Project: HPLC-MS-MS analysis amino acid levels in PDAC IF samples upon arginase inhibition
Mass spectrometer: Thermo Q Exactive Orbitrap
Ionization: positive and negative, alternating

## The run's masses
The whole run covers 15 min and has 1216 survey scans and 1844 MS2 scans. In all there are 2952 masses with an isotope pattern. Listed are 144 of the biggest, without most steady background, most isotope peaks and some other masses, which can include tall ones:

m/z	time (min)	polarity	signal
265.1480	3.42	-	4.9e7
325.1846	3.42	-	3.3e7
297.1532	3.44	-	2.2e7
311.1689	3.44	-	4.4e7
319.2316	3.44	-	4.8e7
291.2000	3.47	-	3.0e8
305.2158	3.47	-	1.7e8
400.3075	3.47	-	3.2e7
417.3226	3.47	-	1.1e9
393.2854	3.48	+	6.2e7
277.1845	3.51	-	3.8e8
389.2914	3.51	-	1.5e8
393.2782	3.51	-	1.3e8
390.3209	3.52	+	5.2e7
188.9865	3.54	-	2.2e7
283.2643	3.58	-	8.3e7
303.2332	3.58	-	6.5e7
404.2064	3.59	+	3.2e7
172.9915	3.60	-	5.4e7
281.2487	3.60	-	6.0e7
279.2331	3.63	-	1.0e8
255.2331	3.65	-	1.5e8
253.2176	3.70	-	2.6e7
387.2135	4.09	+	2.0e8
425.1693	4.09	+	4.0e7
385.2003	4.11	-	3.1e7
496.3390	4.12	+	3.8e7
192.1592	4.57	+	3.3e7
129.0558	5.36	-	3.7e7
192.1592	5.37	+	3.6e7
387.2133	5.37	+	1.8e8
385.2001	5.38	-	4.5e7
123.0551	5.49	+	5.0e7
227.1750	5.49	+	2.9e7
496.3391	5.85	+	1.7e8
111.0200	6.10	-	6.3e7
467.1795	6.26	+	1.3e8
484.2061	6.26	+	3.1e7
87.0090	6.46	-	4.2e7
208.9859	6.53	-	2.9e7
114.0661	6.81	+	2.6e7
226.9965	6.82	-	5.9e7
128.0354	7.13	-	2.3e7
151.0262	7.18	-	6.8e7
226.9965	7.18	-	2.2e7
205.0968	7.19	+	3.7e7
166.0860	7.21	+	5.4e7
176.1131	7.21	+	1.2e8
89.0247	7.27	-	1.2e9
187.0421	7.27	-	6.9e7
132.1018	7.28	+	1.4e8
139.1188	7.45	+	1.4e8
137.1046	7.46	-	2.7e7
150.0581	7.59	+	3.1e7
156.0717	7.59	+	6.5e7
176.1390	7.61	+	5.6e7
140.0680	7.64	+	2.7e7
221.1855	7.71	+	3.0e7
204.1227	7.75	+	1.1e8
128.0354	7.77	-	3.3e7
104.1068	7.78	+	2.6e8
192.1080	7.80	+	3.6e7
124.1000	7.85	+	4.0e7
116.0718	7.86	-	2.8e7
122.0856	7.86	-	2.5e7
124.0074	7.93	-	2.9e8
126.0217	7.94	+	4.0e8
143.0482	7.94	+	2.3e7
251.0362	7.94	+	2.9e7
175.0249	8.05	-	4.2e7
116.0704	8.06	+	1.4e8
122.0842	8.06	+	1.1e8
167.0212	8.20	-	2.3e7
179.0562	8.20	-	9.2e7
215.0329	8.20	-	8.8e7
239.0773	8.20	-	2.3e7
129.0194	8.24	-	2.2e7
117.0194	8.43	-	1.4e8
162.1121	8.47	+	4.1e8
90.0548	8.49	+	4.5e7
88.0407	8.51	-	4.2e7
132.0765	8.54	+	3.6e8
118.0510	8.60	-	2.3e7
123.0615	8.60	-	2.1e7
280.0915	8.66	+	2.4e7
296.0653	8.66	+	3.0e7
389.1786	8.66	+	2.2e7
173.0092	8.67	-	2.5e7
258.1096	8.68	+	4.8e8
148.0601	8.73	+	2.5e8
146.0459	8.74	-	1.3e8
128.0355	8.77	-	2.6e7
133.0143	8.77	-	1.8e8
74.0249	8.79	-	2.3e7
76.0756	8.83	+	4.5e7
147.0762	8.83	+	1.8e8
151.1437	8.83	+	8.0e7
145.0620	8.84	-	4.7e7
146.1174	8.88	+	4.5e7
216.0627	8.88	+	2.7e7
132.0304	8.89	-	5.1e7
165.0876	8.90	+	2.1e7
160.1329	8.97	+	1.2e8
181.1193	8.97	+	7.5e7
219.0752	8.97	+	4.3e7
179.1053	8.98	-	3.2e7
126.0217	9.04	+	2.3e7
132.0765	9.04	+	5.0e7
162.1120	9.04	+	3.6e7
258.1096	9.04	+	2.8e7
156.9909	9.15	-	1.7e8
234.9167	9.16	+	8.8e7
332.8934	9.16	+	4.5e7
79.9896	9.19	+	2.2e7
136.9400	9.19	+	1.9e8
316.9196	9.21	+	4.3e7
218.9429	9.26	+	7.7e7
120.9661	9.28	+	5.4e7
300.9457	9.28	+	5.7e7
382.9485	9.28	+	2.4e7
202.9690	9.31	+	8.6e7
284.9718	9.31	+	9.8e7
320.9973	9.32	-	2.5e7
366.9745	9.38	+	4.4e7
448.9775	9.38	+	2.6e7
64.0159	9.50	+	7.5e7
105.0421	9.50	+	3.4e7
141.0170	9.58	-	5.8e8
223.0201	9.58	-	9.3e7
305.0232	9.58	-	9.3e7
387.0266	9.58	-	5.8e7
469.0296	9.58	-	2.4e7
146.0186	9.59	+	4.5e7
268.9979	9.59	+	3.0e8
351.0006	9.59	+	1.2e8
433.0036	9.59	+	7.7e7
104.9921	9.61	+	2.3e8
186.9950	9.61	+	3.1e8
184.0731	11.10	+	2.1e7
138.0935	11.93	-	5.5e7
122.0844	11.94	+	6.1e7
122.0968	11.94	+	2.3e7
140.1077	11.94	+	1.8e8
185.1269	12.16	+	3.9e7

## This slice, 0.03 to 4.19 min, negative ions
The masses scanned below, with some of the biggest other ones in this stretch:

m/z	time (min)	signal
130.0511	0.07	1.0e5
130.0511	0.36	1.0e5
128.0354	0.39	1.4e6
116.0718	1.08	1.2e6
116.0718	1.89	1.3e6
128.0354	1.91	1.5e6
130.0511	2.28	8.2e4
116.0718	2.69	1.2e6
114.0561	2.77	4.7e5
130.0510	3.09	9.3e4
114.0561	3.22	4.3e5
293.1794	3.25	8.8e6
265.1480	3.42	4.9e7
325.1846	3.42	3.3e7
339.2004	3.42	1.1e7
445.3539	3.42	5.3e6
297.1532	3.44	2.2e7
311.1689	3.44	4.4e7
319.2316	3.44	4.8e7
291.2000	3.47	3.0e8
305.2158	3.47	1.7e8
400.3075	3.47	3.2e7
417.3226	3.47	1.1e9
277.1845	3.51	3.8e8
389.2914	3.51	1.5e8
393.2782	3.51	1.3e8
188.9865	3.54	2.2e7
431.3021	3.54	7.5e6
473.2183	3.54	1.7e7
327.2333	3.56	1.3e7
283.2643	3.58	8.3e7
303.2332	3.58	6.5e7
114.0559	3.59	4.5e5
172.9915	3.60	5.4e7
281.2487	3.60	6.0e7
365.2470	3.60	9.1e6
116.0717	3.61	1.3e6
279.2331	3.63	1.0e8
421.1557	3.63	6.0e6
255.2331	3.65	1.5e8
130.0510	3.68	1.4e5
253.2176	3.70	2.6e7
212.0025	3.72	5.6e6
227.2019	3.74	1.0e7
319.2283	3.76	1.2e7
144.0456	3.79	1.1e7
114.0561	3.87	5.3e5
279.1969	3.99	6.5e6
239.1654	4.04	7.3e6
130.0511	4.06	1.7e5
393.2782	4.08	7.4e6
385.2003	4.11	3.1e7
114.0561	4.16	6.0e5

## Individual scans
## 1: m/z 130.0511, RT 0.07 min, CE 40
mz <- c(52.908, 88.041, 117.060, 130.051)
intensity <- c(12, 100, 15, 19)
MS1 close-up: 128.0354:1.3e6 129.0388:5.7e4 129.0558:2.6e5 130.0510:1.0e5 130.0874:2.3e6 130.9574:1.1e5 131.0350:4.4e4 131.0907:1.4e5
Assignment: Ion formula C5H8NO3-; adduct and structure open.
Assigned peaks:
  88.041 = C3H6NO2- loss of C2H2O
  130.051 = C5H8NO3- precursor

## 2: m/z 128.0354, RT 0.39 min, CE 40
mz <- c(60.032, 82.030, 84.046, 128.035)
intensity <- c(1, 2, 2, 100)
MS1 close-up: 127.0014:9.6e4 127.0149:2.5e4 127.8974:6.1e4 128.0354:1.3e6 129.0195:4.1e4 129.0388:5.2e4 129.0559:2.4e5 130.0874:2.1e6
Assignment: Ion formula C5H6NO3-; adduct and structure open.
Assigned peaks:
  82.030 = C4H4NO- loss of CH2O2
  84.046 = C4H6NO- loss of CO2
  128.035 = C5H6NO3- precursor

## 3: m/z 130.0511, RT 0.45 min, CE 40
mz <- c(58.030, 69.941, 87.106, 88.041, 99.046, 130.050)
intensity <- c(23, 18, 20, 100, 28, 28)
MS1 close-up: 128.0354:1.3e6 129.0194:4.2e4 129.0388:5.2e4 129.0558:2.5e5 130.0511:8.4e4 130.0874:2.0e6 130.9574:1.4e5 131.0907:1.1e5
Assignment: Ion formula C5H8NO3-; adduct and structure open. Likely class: Carboxylic acids and derivatives.
Assigned peaks:
  58.030 = C2H4NO- loss of C3H4O2
  88.041 = C3H6NO2- loss of C2H2O
  130.050 = C5H8NO3- precursor

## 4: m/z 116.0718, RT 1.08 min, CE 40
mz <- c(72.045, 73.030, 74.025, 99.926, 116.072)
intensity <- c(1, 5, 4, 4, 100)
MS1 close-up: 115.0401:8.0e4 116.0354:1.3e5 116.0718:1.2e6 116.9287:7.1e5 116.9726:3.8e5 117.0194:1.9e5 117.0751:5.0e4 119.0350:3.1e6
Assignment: Ion formula C5H10NO2-; adduct and structure open. Likely class: Carboxylic acids and derivatives.
Assigned peaks:
  72.045 = C3H6NO- loss of C2H4O
  73.030 = C3H5O2- loss of C2H5N
  74.025 = C2H4NO2- loss of C3H6
  116.072 = C5H10NO2- precursor

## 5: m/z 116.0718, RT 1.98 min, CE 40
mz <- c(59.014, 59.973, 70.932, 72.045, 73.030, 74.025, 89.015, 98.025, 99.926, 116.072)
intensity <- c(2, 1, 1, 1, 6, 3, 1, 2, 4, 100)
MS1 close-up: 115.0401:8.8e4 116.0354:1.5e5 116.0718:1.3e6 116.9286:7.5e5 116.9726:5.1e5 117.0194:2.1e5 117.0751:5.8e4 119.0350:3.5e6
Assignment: Ion formula C5H10NO2-; adduct and structure open. Likely class: Carboxylic acids and derivatives.
Assigned peaks:
  59.014 = C2H3O2- loss of C3H7N
  72.045 = C3H6NO- loss of C2H4O
  73.030 = C3H5O2- loss of C2H5N
  74.025 = C2H4NO2- loss of C3H6
  116.072 = C5H10NO2- precursor

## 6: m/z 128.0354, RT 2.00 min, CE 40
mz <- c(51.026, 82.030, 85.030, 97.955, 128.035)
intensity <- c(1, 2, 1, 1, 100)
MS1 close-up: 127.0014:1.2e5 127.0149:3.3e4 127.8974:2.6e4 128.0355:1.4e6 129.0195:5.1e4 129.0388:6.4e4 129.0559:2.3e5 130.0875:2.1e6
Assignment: Ion formula C5H6NO3-; adduct and structure open.
Assigned peaks:
  82.030 = C4H4NO- loss of CH2O2
  85.030 = C4H5O2- loss of HNCO
  128.035 = C5H6NO3- precursor

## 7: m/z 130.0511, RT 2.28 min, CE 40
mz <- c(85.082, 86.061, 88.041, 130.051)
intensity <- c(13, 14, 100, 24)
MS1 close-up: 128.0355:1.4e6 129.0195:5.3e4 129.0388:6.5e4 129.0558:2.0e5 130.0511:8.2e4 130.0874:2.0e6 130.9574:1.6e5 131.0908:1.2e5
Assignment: Ion formula C5H8NO3-; adduct and structure open.
Assigned peaks:
  86.061 = C4H8NO- loss of CO2
  88.041 = C3H6NO2- loss of C2H2O
  130.051 = C5H8NO3- precursor

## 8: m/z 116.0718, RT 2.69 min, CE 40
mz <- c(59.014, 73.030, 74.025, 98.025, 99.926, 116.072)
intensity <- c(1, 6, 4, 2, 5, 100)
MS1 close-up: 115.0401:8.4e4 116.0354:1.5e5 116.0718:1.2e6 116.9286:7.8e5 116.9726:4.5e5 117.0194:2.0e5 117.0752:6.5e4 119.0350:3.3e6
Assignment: Ion formula C5H10NO2-; adduct and structure open. Likely class: Carboxylic acids and derivatives.
Assigned peaks:
  59.014 = C2H3O2- loss of C3H7N
  73.030 = C3H5O2- loss of C2H5N
  74.025 = C2H4NO2- loss of C3H6
  116.072 = C5H10NO2- precursor

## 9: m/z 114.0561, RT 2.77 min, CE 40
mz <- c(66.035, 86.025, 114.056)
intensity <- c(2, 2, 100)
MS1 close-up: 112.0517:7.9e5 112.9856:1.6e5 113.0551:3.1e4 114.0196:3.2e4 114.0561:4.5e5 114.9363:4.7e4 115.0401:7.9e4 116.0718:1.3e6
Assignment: Proline, O=C(O)C1CCCN1 or a close isomer (C5H9NO2, [M-H]-). Likely class: Carboxylic acids and derivatives.
Assigned peaks:
  66.035 = C4H4N- loss of CH4O2
  86.025 = C3H4NO2- loss of C2H4
  114.056 = C5H8NO2- precursor
Structure candidates for C5H9NO2 [M-H]-, most likely first:
  48% Proline, O=C(O)C1CCCN1
  52% not listed

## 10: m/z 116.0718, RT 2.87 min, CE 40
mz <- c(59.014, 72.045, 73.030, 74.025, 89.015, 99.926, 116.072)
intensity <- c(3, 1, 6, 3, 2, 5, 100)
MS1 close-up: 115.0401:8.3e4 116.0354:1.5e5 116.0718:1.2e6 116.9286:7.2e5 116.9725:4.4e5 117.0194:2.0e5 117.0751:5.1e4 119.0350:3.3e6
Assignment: Ion formula C5H10NO2-; adduct and structure open. Likely class: Carboxylic acids and derivatives.
Assigned peaks:
  59.014 = C2H3O2- loss of C3H7N
  72.045 = C3H6NO- loss of C2H4O
  73.030 = C3H5O2- loss of C2H5N
  74.025 = C2H4NO2- loss of C3H6
  116.072 = C5H10NO2- precursor

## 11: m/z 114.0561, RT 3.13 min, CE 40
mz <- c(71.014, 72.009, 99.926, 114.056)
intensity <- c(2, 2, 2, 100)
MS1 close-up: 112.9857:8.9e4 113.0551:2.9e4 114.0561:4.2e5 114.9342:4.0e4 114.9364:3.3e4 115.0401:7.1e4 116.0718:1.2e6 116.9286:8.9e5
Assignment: Ion formula C5H8NO2-; adduct and structure open.
Assigned peaks:
  71.014 = C3H3O2- loss of C2H5N
  72.009 = C2H2NO2- loss of C3H6
  114.056 = C5H8NO2- precursor

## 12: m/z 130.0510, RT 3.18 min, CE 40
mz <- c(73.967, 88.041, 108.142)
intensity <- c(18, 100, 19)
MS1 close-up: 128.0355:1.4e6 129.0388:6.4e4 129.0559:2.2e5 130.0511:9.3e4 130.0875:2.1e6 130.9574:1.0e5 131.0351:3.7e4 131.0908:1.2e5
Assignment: Ion formula C5H8NO3-; adduct and structure open.
Assigned peaks:
  88.041 = C3H6NO2- loss of C2H2O

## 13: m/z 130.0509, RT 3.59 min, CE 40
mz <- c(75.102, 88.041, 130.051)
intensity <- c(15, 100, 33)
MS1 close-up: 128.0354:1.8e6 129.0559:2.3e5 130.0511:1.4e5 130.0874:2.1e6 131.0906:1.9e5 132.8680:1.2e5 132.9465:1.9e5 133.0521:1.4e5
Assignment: Ion formula C5H8NO3-; adduct and structure open. A better scan would help confirm this. The spectrum may be mixed.
Assigned peaks:
  88.041 = C3H6NO2- loss of C2H2O
  130.051 = C5H8NO3- precursor

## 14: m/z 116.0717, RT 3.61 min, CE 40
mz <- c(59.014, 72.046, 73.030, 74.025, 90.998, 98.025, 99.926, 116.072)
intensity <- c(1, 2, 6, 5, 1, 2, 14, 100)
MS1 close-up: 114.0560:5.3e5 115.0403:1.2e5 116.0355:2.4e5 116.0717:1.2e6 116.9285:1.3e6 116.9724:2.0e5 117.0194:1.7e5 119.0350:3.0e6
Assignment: Ion formula C5H10NO2-; adduct and structure open.

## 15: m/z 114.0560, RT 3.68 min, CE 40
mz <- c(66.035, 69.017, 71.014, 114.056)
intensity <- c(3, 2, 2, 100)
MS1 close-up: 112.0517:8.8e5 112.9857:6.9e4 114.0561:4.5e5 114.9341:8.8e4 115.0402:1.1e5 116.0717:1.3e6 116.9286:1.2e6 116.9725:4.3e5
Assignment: Likely formula C5H9NO2 ([M-H]-, ion C5H8NO2-).
Assigned peaks:
  66.035 = C4H4N- loss of CH4O2
  71.014 = C3H3O2- loss of C2H5N
  114.056 = C5H8NO2- precursor

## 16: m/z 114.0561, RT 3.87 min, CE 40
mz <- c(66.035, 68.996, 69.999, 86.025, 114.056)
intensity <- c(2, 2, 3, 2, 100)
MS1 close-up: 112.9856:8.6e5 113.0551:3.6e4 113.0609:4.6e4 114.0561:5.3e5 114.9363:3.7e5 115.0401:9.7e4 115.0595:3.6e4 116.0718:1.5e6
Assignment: Ion formula C5H8NO2-; adduct and structure open.

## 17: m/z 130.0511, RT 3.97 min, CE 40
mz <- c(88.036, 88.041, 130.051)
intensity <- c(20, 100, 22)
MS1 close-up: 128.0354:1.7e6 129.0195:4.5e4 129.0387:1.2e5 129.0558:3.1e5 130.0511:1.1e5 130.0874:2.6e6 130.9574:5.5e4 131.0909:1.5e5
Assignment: Ion formula C5H8NO3-; adduct and structure open. A better scan would help confirm this. The spectrum may be mixed.
Assigned peaks:
  88.041 = C3H6NO2- loss of C2H2O
  130.051 = C5H8NO3- precursor

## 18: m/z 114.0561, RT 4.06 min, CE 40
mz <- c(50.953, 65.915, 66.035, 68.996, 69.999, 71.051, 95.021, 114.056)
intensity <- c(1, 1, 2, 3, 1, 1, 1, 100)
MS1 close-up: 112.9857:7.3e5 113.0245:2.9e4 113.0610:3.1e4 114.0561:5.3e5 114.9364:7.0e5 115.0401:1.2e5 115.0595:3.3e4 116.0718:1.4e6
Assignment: Ion formula C5H8NO2-; adduct and structure open. A better scan would help confirm this.

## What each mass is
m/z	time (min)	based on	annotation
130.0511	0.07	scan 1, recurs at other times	C5H8NO3- (perhaps background, or a peak's tail)
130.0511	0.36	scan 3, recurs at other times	C5H8NO3- (perhaps background, or a peak's tail)
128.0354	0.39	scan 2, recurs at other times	C5H6NO3- (perhaps background, or a peak's tail)
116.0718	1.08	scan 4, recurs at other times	C5H10NO2- (perhaps background, or a peak's tail)
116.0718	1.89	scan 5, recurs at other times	C5H10NO2- (perhaps background, or a peak's tail)
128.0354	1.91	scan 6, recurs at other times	C5H6NO3- (perhaps background, or a peak's tail)
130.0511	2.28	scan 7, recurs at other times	C5H8NO3- (perhaps background, or a peak's tail)
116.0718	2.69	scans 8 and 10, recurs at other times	C5H10NO2- (perhaps background, or a peak's tail)
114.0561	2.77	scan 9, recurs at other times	Proline or an isomer, C5H9NO2 [M-H]- (perhaps background, or a peak's tail)
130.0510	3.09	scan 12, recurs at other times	C5H8NO3- (perhaps background, or a peak's tail)
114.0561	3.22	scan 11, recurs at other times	C5H8NO2- (perhaps background, or a peak's tail)
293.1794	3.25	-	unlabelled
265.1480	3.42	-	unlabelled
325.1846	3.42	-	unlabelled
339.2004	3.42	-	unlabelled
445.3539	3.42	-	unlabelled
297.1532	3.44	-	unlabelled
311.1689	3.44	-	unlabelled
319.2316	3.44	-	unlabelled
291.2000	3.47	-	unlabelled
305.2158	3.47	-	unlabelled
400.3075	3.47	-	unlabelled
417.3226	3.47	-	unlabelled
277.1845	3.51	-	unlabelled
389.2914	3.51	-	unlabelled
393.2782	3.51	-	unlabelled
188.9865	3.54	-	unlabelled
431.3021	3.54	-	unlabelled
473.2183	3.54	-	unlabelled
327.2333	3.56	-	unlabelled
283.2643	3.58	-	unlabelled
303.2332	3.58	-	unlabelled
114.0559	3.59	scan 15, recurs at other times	probably C5H9NO2 [M-H]- (perhaps background, or a peak's tail)
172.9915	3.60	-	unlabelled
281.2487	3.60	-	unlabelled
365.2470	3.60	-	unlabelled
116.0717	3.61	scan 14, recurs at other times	probably C5H10NO2- (perhaps background, or a peak's tail)
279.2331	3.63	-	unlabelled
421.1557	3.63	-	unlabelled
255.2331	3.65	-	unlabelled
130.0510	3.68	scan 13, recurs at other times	probably C5H8NO3- (the spectrum may be mixed) (perhaps background, or a peak's tail)
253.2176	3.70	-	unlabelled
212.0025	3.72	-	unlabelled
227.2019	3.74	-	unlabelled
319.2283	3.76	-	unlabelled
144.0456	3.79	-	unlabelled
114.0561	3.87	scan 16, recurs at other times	probably C5H8NO2- (perhaps background, or a peak's tail)
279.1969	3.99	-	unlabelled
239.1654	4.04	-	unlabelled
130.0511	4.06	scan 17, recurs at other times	probably C5H8NO3- (the spectrum may be mixed) (perhaps background, or a peak's tail)
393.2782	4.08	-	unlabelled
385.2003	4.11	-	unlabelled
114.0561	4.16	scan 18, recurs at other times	probably C5H8NO2- (perhaps background, or a peak's tail)